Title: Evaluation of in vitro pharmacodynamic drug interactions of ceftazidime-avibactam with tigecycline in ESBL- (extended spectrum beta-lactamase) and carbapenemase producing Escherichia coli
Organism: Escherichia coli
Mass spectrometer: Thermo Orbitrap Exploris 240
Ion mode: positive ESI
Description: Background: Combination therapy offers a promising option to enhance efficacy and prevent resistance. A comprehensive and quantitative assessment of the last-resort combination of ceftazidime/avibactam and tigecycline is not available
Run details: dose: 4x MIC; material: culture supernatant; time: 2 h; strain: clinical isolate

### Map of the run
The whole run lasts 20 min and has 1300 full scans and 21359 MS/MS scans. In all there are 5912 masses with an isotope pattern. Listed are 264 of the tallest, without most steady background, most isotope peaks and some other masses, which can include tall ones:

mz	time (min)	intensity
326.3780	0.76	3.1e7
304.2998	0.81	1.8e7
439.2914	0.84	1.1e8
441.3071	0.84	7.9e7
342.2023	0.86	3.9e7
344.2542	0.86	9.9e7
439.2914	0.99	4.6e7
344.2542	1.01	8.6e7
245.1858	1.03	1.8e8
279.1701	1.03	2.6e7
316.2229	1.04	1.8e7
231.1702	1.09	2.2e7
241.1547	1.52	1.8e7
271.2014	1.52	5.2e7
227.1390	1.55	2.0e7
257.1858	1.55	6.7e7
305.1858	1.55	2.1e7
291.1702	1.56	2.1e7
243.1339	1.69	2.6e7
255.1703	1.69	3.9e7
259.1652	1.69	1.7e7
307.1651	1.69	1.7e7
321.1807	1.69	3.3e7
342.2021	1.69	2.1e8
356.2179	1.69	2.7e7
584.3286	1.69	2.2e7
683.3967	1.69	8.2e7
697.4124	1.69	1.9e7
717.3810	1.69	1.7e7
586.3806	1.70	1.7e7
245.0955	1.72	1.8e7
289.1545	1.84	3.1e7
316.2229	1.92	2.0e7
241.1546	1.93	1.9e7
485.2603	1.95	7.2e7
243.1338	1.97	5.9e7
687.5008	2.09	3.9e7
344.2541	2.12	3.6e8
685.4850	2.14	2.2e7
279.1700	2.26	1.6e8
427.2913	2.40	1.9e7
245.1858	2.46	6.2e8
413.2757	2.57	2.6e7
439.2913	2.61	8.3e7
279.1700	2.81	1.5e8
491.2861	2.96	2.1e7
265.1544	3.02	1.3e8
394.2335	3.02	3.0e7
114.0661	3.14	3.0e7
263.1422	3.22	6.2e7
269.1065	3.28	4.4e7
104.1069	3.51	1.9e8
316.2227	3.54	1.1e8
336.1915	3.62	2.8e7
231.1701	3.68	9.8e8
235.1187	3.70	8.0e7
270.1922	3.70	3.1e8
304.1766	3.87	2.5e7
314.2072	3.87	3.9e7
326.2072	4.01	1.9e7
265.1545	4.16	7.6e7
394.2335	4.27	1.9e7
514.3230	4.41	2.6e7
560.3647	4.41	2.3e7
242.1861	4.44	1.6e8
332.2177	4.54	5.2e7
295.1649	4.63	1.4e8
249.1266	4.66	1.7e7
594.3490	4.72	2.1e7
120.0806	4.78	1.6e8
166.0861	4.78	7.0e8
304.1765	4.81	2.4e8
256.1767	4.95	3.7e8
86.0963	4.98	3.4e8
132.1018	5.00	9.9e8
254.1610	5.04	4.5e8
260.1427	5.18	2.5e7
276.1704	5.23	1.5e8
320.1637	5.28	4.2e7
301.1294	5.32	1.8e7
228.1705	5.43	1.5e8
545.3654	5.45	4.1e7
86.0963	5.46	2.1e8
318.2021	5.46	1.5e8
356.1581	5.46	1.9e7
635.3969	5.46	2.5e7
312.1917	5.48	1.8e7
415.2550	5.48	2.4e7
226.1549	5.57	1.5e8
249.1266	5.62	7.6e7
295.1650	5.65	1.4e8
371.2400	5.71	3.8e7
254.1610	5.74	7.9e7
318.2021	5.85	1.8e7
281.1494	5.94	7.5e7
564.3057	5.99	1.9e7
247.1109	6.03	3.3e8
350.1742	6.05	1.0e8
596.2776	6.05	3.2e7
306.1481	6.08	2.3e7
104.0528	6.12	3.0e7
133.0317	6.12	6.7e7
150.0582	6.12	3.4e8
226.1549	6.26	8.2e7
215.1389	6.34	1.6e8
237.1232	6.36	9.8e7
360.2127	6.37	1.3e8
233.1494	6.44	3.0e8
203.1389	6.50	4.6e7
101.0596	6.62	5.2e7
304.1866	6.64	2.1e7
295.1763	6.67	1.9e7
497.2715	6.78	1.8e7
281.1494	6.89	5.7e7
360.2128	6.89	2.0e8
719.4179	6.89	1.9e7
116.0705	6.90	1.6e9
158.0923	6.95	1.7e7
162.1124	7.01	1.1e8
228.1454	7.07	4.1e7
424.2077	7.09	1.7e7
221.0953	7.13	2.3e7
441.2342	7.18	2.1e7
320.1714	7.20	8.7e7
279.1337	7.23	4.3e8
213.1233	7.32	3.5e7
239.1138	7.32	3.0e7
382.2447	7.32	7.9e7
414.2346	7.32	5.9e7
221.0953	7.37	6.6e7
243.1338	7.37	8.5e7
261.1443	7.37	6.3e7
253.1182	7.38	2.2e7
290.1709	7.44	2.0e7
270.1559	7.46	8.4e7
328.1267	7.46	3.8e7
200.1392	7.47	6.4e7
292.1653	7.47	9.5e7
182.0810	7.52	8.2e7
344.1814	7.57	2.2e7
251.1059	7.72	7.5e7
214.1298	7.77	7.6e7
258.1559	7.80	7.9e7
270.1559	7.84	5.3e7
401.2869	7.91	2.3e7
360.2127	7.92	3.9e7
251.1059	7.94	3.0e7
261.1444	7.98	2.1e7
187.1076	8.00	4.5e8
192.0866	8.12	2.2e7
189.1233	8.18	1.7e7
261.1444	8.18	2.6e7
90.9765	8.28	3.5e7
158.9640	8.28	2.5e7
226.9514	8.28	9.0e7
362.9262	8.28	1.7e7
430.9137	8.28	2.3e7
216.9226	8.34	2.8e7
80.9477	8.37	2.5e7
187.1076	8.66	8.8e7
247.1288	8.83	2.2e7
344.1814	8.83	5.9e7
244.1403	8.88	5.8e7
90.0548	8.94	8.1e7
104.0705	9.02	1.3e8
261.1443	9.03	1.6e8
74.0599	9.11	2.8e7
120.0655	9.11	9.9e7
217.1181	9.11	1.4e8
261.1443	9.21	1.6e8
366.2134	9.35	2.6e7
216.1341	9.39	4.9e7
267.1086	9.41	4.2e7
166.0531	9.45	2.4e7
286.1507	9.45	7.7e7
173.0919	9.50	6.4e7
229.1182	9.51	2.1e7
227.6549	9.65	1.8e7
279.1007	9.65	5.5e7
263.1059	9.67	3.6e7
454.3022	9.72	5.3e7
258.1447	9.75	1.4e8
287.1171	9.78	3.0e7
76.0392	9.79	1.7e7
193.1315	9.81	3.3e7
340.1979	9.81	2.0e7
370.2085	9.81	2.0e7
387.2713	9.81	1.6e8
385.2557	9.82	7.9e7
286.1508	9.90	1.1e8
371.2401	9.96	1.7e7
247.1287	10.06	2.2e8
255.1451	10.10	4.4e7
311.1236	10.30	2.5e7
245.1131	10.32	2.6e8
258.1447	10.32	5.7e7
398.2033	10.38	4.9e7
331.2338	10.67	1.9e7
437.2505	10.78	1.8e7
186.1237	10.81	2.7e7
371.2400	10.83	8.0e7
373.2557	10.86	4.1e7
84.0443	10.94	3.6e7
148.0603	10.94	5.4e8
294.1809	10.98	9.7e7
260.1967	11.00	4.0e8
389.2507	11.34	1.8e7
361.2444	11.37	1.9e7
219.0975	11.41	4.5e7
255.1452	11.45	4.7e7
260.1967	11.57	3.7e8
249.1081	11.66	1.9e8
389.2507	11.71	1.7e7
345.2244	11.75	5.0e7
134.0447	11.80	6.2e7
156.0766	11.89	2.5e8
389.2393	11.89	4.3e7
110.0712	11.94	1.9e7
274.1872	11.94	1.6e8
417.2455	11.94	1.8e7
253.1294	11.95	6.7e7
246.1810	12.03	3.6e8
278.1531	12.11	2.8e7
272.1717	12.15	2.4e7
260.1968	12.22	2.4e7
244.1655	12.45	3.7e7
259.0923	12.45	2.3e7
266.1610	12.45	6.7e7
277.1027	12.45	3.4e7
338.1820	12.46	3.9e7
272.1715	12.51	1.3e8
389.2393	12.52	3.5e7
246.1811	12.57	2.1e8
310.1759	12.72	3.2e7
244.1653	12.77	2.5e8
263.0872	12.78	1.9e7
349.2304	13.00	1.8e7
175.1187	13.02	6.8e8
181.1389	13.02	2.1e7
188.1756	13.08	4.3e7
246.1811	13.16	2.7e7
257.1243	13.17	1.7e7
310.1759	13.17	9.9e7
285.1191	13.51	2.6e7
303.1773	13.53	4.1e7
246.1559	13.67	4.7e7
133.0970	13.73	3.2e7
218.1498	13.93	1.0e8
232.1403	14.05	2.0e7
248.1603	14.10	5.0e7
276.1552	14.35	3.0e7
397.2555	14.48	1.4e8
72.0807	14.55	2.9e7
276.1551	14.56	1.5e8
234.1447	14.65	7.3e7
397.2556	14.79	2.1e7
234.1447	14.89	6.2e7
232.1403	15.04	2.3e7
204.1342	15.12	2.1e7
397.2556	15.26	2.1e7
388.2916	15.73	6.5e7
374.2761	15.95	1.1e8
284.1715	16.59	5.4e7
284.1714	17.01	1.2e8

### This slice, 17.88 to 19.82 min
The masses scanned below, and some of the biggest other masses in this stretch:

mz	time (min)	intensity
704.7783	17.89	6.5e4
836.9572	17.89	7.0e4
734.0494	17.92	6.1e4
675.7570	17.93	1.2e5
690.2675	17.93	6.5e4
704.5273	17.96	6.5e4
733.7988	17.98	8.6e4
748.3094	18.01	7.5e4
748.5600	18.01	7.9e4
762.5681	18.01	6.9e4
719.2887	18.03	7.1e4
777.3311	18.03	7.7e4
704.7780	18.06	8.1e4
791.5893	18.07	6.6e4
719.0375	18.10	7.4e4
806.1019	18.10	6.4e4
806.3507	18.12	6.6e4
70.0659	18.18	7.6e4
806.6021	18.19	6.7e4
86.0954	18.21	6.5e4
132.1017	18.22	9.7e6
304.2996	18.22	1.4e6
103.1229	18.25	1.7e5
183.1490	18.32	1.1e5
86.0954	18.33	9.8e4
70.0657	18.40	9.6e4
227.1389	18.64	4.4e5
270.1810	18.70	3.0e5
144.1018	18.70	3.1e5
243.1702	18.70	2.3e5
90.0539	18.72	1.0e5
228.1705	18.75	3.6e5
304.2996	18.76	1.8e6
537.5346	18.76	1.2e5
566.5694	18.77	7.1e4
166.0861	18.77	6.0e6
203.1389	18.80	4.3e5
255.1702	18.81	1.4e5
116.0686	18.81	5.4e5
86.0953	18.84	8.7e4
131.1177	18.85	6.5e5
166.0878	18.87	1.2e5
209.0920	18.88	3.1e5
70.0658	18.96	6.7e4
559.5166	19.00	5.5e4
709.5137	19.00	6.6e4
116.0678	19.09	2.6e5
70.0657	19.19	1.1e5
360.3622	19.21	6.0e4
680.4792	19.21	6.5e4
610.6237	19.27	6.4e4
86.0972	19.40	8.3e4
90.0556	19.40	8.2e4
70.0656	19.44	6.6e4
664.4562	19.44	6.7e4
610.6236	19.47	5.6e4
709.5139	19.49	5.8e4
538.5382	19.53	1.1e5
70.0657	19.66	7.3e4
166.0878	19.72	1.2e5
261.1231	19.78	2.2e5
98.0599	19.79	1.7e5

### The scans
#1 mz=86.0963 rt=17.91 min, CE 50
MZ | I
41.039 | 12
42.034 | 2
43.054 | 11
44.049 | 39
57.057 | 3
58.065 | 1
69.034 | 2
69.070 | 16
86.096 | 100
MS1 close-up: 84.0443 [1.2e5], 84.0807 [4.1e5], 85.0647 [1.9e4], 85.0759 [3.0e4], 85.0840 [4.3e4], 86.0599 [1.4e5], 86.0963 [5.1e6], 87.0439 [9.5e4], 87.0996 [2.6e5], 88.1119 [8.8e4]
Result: Ion formula C5H12N+; adduct and structure open. May be an in-source fragment. Confidence 1.00.
Annotated peaks: 41.039 C3H5+ loss of C2H7N | 42.034 C2H4N+ loss of C3H8 | 43.054 C3H7+ loss of C2H5N | 44.049 C2H6N+ loss of C3H6 | 69.070 C5H9+ loss of NH3 | 86.096 C5H12N+ precursor

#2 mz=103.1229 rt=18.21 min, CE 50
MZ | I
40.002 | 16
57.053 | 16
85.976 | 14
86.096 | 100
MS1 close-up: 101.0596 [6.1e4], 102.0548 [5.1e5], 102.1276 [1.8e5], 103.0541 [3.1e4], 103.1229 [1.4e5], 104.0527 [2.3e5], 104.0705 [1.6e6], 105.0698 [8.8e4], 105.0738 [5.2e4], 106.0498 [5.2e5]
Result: Ion C5H15N2+, likely [M+H]+ of C5H14N2; structure open. Confidence 0.94.
Candidates for C5H14N2 [M+H]+, with the chance of each: Cadaverine, NCCCCCN 0.37 | Dimethylaminopropylamine, CN(C)CCCN 0.05 | N-Isopropylethylenediamine, CC(C)NCCN 0.05 | not listed 0.53
Annotated peaks: 86.096 C5H12N+ loss of NH3

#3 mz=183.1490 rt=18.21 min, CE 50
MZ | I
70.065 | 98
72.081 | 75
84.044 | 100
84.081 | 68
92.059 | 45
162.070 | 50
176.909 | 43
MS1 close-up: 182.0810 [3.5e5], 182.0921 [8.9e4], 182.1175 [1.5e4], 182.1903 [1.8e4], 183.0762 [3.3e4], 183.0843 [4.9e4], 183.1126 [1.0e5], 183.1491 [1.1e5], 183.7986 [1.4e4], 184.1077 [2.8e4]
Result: Ion formula C10H19N2O+; adduct and structure open. Confidence 0.99.
Annotated peaks: 70.065 C4H8N+ | 72.081 C4H10N+ | 84.044 C4H6NO+ loss of C6H13N | 84.081 C5H10N+ loss of C5H9NO

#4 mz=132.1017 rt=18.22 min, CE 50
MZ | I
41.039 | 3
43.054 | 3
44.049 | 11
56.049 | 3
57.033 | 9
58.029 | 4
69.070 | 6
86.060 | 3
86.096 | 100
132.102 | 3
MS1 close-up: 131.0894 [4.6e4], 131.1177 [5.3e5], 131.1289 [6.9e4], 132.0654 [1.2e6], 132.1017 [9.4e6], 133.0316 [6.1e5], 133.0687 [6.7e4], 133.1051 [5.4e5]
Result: Level 3: C6H13NO2 | [M+H]+ | Leucine or isomer | CC(C)CC(N)C(=O)O Alternative with the same formula: Norleucine (CCCCC(N)C(=O)O). (Organic acids and derivatives > Carboxylic acids and derivatives).
Annotated peaks: 41.039 C3H5+ loss of C3H9NO2 | 43.054 C3H7+ loss of C3H7NO2 | 44.049 C2H6N+ loss of C4H8O2 | 69.070 C5H9+ loss of CH5NO2 | 86.096 C5H12N+ loss of CH2O2 | 132.102 C6H14NO2+ precursor

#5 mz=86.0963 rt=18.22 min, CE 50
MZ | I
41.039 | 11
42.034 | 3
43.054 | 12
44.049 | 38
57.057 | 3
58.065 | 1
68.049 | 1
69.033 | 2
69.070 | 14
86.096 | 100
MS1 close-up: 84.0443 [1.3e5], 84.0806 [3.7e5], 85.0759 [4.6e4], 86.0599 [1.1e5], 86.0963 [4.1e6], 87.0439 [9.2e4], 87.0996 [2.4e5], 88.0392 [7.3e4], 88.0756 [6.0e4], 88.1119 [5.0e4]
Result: Ion formula C5H12N+; adduct and structure open. May be an in-source fragment. Confidence 1.00.
Annotated peaks: 41.039 C3H5+ loss of C2H7N | 42.034 C2H4N+ loss of C3H8 | 43.054 C3H7+ loss of C2H5N | 44.049 C2H6N+ loss of C3H6 | 69.070 C5H9+ loss of NH3 | 86.096 C5H12N+ precursor

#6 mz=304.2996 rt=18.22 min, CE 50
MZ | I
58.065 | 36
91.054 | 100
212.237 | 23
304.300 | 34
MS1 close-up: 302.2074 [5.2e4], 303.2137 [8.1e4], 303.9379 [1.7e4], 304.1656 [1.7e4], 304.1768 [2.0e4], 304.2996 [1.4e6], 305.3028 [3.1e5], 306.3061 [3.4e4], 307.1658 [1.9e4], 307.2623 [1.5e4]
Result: Ion formula C21H38N+; adduct and structure open. Confidence 1.00. Class: Benzene and substituted derivatives.
Annotated peaks: 58.065 C3H8N+ | 91.054 C7H7+ | 212.237 C14H30N+ loss of C7H8 | 304.300 C21H38N+ precursor

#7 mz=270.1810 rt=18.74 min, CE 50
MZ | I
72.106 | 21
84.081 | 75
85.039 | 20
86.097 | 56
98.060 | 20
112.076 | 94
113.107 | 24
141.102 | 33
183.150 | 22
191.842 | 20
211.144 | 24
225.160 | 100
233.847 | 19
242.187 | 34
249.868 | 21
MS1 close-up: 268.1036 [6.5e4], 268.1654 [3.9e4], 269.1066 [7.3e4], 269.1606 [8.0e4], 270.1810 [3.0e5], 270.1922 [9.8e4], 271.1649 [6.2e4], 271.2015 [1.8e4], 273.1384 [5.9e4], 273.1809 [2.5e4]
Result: Ion formula C13H24N3O3+; adduct and structure open. Confidence 0.94. Class: Carboxylic acids and derivatives.
Annotated peaks: 84.081 C5H10N+ | 85.039 C3H5N2O+ | 86.097 C5H12N+ | 98.060 C5H8NO+ | 112.076 C6H10NO+ | 113.107 C6H13N2+ | 141.102 C7H13N2O+ | 183.150 C10H19N2O+ loss of C3H5NO2 | 211.144 C11H19N2O2+ loss of C2H5NO | 225.160 C12H21N2O2+ loss of CH3NO

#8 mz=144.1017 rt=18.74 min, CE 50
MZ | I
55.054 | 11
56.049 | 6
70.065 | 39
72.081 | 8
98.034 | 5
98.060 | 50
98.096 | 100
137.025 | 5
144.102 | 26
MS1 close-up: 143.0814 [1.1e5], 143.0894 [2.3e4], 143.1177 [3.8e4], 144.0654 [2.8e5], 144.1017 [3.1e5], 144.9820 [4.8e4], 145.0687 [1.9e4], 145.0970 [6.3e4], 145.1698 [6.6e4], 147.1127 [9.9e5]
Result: Ion formula C7H14NO2+; adduct and structure open. Confidence 1.00.
Annotated peaks: 55.054 C4H7+ loss of C3H7NO2 | 56.049 C3H6N+ loss of C4H8O2 | 70.065 C4H8N+ loss of C3H6O2 | 72.081 C4H10N+ loss of C3H4O2 | 98.060 C5H8NO+ loss of C2H6O | 98.096 C6H12N+ loss of CH2O2 | 144.102 C7H14NO2+ precursor

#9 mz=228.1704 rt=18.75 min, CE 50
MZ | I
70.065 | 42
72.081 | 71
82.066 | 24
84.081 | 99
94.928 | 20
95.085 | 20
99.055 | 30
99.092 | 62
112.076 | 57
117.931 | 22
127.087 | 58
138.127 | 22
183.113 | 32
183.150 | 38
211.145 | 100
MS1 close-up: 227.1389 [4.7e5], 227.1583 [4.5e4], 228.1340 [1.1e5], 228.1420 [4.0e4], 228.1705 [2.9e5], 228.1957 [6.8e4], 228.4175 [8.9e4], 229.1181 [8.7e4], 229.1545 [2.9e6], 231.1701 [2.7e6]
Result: Ion formula C11H22N3O2+; adduct and structure open. Confidence 0.97.
Annotated peaks: 70.065 C4H8N+ | 72.081 C4H10N+ | 82.066 C5H8N+ | 84.081 C5H10N+ | 95.085 C7H11+ | 99.055 C4H7N2O+ | 99.092 C5H11N2+ | 112.076 C6H10NO+ | 127.087 C6H11N2O+ | 138.127 C9H16N+ loss of C2H6N2O2 | 183.113 C9H15N2O2+ loss of C2H7N | 183.150 C10H19N2O+ loss of CH3NO | 211.145 C11H19N2O2+ loss of NH3

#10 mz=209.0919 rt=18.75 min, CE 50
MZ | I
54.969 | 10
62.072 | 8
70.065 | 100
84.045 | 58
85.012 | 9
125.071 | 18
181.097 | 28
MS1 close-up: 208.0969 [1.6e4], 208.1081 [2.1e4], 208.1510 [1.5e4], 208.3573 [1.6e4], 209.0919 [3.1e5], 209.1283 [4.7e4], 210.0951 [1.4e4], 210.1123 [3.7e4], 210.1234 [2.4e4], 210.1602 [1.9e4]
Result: Ion formula C10H13N2O3+; adduct and structure open. Confidence 1.00. Class: Carboxylic acids and derivatives.
Candidates, with the chance of each: 1,7-diazatricyclo[7.3.0.03,7]dodecane-2,6,8-trione, O=C1C2CCC(=O)N2C(=O)C2CCCN12 as [M+H]+ 0.21 | Cyclo(Pro-Glu), O=C(O)CCC1NC(=O)C2CCCN2C1=O as [M+H-H2O]+ 0.10 | PyroGlu-Pro, O=C1CCC(C(=O)N2CCCC2C(=O)O)N1 as [M+H-H2O]+ 0.06 | not listed 0.63
Annotated peaks: 70.065 C4H8N+ | 84.045 C4H6NO+ | 125.071 C6H9N2O+ loss of C4H4O2 | 181.097 C9H13N2O2+ loss of CO

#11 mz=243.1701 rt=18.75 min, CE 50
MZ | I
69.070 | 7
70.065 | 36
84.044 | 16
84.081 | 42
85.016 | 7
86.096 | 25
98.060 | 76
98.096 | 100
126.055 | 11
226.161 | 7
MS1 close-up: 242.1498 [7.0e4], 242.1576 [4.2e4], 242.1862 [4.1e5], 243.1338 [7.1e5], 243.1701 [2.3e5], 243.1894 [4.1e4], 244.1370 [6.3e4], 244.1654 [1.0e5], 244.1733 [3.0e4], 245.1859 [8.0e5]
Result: Ion formula C12H23N2O3+; adduct and structure open. Confidence 0.96.
Annotated peaks: 69.070 C5H9+ | 70.065 C4H8N+ | 84.044 C4H6NO+ | 84.081 C5H10N+ | 86.096 C5H12N+ | 98.060 C5H8NO+ | 98.096 C6H12N+ | 126.055 C6H8NO2+

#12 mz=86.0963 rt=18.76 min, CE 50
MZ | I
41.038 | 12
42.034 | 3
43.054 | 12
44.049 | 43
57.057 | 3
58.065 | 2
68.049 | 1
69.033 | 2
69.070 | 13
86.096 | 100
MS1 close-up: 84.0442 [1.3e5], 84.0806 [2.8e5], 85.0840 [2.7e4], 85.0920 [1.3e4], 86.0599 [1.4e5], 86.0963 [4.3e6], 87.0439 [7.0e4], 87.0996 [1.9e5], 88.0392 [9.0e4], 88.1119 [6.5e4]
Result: Ion formula C5H12N+; adduct and structure open. May be an in-source fragment. Confidence 1.00.
Annotated peaks: 41.038 C3H5+ loss of C2H7N | 42.034 C2H4N+ loss of C3H8 | 43.054 C3H7+ loss of C2H5N | 44.049 C2H6N+ loss of C3H6 | 69.070 C5H9+ loss of NH3 | 86.096 C5H12N+ precursor

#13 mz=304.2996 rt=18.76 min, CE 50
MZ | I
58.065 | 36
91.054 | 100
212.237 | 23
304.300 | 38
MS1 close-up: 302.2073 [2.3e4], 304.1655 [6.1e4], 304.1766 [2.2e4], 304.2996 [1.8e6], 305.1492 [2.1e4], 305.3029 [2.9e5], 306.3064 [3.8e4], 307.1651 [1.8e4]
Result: Ion formula C21H38N+; adduct and structure open. Confidence 1.00. Class: Benzene and substituted derivatives.
Annotated peaks: 58.065 C3H8N+ | 91.054 C7H7+ | 212.237 C14H30N+ loss of C7H8 | 304.300 C21H38N+ precursor

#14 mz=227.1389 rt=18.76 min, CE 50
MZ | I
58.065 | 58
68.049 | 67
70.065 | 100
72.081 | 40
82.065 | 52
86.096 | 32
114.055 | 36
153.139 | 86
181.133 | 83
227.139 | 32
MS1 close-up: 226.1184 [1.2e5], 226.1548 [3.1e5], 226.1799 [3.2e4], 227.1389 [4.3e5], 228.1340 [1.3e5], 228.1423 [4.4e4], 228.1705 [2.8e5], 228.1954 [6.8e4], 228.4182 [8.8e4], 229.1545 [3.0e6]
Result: Ion C11H19N2O3+, likely [M+H]+ of C11H18N2O3; structure open. Confidence 0.98. Class: Carboxylic acids and derivatives.
Candidates for C11H18N2O3 [M+H]+, with the chance of each: cyclo(L-Leu-L-4-Hyp), CC(C)CC1NC(=O)C2CC(O)CN2C1=O 0.12 | CC(C)CC1NC(=O)C2C(O)CCN2C1=O 0.10 | CCC(C)C1NC(=O)C2C(O)CCN2C1=O 0.07 | CCC(C)C1NC(=O)C2CCC(O)N2C1=O 0.04 | Staphyloamide A, CCC(C)C1NC(=O)C2(O)CCCN2C1=O 0.04 | not listed 0.63
Annotated peaks: 58.065 C3H8N+ | 68.049 C4H6N+ | 70.065 C4H8N+ | 72.081 C4H10N+ | 82.065 C5H8N+ | 86.096 C5H12N+ | 114.055 C5H8NO2+ | 153.139 C9H17N2+ loss of C2H2O3 | 181.133 C10H17N2O+ loss of CH2O2 | 227.139 C11H19N2O3+ precursor

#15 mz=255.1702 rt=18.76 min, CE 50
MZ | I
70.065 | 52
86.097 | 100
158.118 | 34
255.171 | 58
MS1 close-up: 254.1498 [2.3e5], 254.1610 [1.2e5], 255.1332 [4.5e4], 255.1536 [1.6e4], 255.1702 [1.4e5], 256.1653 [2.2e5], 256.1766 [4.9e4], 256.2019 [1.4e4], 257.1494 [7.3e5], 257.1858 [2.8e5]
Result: Ion formula C13H23N2O3+; adduct and structure open. Confidence 0.91.
Annotated peaks: 70.065 C4H8N+ | 86.097 C5H12N+ | 158.118 C8H16NO2+ loss of C5H7NO | 255.171 C13H23N2O3+ precursor

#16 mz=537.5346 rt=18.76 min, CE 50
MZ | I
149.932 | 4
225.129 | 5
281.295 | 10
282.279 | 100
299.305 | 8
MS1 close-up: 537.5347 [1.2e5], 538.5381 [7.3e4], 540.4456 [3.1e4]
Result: Ion C34H69N2O2+, likely [M+H]+ of C34H68N2O2; structure open. Confidence 0.99. Class: Fatty Acyls.
Candidates for C34H68N2O2 [M+H]+, with the chance of each: N-[2-(hexadecanoylamino)ethyl]hexadecanamide, CCCCCCCCCCCCCCCC(=O)NCCNC(=O)CCCCCCCCCCCCCCC 0.59 | not listed 0.41
Annotated peaks: 281.295 C18H37N2+ | 282.279 C18H36NO+ | 299.305 C18H39N2O+

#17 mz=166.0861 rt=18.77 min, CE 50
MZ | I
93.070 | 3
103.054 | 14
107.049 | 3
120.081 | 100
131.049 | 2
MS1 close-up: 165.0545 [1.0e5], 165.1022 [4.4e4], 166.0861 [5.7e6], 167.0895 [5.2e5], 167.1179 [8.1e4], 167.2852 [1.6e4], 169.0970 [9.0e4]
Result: Putatively Phenylalanine (C9H11NO2, [M+H]+): NC(Cc1ccccc1)C(=O)O Isomers are not excluded. (Organic acids and derivatives / Carboxylic acids and derivatives).
Annotated peaks: 93.070 C7H9+ loss of C2H3NO2 | 103.054 C8H7+ loss of CH5NO2 | 107.049 C7H7O+ loss of C2H5NO | 120.081 C8H10N+ loss of CH2O2 | 131.049 C9H7O+ loss of H2O + NH3

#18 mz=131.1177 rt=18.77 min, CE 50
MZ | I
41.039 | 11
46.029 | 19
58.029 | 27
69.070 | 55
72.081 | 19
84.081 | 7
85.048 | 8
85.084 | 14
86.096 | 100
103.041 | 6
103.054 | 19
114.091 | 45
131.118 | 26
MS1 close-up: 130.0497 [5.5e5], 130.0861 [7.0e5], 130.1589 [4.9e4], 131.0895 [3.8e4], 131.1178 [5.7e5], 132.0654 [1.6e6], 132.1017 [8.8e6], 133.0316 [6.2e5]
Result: Level 3: related to the [M+H]+ ion of C3 1 N-Acyl Cadaverine, C=CC(=O)NCCCCCN, with -C2H2 (-26.0157 Da). 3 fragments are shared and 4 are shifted. So [M+H]+ of C6H14N2O. Treat the relationship as a lead only.
Annotated peaks: 46.029 CH4NO+ loss of C5H11N | 58.029 C2H4NO+ loss of C4H11N | 69.070 C5H9+ loss of CH6N2O | 72.081 C4H10N+ loss of C2H5NO | 84.081 C5H10N+ loss of CH5NO | 86.096 C5H12N+ loss of CH3NO | 114.091 C6H12NO+ loss of NH3 | 131.118 C6H15N2O+ precursor

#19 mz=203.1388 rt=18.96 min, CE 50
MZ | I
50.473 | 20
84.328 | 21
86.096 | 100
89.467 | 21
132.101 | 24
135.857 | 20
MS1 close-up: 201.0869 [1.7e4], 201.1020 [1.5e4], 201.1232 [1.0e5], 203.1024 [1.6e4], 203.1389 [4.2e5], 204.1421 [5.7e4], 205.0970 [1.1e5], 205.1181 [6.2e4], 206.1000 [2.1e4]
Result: Ion C9H19N2O3+, likely [M+H]+ of C9H18N2O3; structure open.

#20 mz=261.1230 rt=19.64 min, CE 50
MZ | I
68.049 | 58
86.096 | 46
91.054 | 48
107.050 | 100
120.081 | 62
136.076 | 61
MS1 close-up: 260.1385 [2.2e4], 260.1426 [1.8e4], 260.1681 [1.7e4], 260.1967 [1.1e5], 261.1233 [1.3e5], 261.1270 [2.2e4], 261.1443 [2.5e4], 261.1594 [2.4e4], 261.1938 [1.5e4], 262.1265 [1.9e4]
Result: Likely cyclo(tyrosyl-prolyl), O=C1NC(Cc2ccc(O)cc2)C(=O)N2CCCC12 or a close isomer (C14H16N2O3, [M+H]+). Confidence 0.86. Class: Carboxylic acids and derivatives.
Candidates for C14H16N2O3 [M+H]+, with the chance of each: cyclo(tyrosyl-prolyl), O=C1NC(Cc2ccc(O)cc2)C(=O)N2CCCC12 0.35 | O=C1NC2CCCN(C2=O)C1Cc1ccc(O)cc1 0.04 | not listed 0.61
Annotated peaks: 68.049 C4H6N+ | 86.096 C5H12N+ | 91.054 C7H7+ | 107.050 C7H7O+ | 120.081 C8H10N+ | 136.076 C8H10NO+

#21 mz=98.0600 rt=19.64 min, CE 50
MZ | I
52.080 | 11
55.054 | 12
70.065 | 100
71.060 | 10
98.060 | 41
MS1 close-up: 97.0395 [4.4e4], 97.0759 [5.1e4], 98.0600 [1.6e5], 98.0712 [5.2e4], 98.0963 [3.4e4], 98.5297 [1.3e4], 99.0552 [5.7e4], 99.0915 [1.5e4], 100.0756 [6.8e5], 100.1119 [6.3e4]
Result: Ion C5H8NO+, likely [M+H]+ of C5H7NO; structure open. Confidence 0.83.
Candidates for C5H9NO2 [M+H-H2O]+, with the chance of each: Proline, O=C(O)C1CCCN1 0.19 | not listed 0.81
Annotated peaks: 55.054 C4H7+ loss of HNCO | 70.065 C4H8N+ loss of CO | 98.060 C5H8NO+ precursor

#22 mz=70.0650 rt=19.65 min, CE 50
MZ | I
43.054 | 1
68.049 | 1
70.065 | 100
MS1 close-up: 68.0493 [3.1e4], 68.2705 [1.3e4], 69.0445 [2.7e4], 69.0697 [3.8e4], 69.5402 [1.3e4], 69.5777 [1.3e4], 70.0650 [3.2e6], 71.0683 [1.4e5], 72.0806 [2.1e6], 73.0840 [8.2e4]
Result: Ion formula C4H8N+; adduct and structure open. Confidence 0.99.
Annotated peaks: 43.054 C3H7+ loss of HCN | 70.065 C4H8N+ precursor

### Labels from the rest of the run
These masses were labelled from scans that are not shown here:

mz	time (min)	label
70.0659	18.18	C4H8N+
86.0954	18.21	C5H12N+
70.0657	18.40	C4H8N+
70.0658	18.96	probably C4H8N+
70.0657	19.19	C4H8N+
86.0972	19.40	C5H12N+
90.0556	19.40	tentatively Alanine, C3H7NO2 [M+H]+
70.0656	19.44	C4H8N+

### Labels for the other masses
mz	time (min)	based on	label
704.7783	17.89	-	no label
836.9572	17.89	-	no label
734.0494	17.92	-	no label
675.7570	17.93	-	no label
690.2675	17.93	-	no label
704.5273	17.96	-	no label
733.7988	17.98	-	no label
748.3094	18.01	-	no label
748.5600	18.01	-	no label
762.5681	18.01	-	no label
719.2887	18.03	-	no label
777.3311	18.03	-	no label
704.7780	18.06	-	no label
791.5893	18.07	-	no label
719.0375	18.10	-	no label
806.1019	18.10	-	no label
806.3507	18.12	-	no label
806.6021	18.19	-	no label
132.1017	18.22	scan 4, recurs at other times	tentatively Leucine or an isomer, C6H13NO2 [M+H]+ (perhaps background, or a peak's tail)
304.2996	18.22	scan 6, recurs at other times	C21H38N+ (perhaps background, or a peak's tail)
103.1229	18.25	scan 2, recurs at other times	probably C5H14N2 [M+H]+ (perhaps background, or a peak's tail)
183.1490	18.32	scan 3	C10H19N2O+
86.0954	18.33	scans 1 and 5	C5H12N+
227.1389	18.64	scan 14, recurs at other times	probably C11H18N2O3 [M+H]+ (perhaps background, or a peak's tail)
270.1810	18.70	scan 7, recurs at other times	C13H24N3O3+ (perhaps background, or a peak's tail)
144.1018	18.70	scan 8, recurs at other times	C7H14NO2+ (perhaps background, or a peak's tail)
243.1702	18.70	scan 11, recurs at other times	C12H23N2O3+ (perhaps background, or a peak's tail)
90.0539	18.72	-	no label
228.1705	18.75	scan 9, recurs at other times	C11H22N3O2+ (perhaps background, or a peak's tail)
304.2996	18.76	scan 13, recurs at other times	C21H38N+ (perhaps background, or a peak's tail)
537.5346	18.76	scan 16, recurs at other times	probably C34H68N2O2 [M+H]+ (perhaps background, or a peak's tail)
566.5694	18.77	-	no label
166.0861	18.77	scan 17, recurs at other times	putatively Phenylalanine, C9H11NO2 [M+H]+ (perhaps background, or a peak's tail)
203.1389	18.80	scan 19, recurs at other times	probably C9H18N2O3 [M+H]+ (perhaps background, or a peak's tail)
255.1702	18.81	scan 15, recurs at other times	C13H23N2O3+ (perhaps background, or a peak's tail)
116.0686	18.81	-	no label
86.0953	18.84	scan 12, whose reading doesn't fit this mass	no label
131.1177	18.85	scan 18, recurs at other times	probably C6H14N2O [M+H]+ (perhaps background, or a peak's tail)
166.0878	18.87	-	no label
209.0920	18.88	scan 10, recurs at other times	C10H13N2O3+ (perhaps background, or a peak's tail)
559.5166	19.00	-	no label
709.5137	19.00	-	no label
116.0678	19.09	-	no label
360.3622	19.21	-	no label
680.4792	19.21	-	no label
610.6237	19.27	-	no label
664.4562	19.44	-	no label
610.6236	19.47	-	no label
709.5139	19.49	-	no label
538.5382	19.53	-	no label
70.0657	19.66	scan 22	C4H8N+
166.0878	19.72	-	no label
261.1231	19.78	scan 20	likely cyclo(tyrosyl-prolyl) or an isomer, C14H16N2O3 [M+H]+
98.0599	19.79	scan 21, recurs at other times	probably C5H7NO [M+H]+ (perhaps background, or a peak's tail)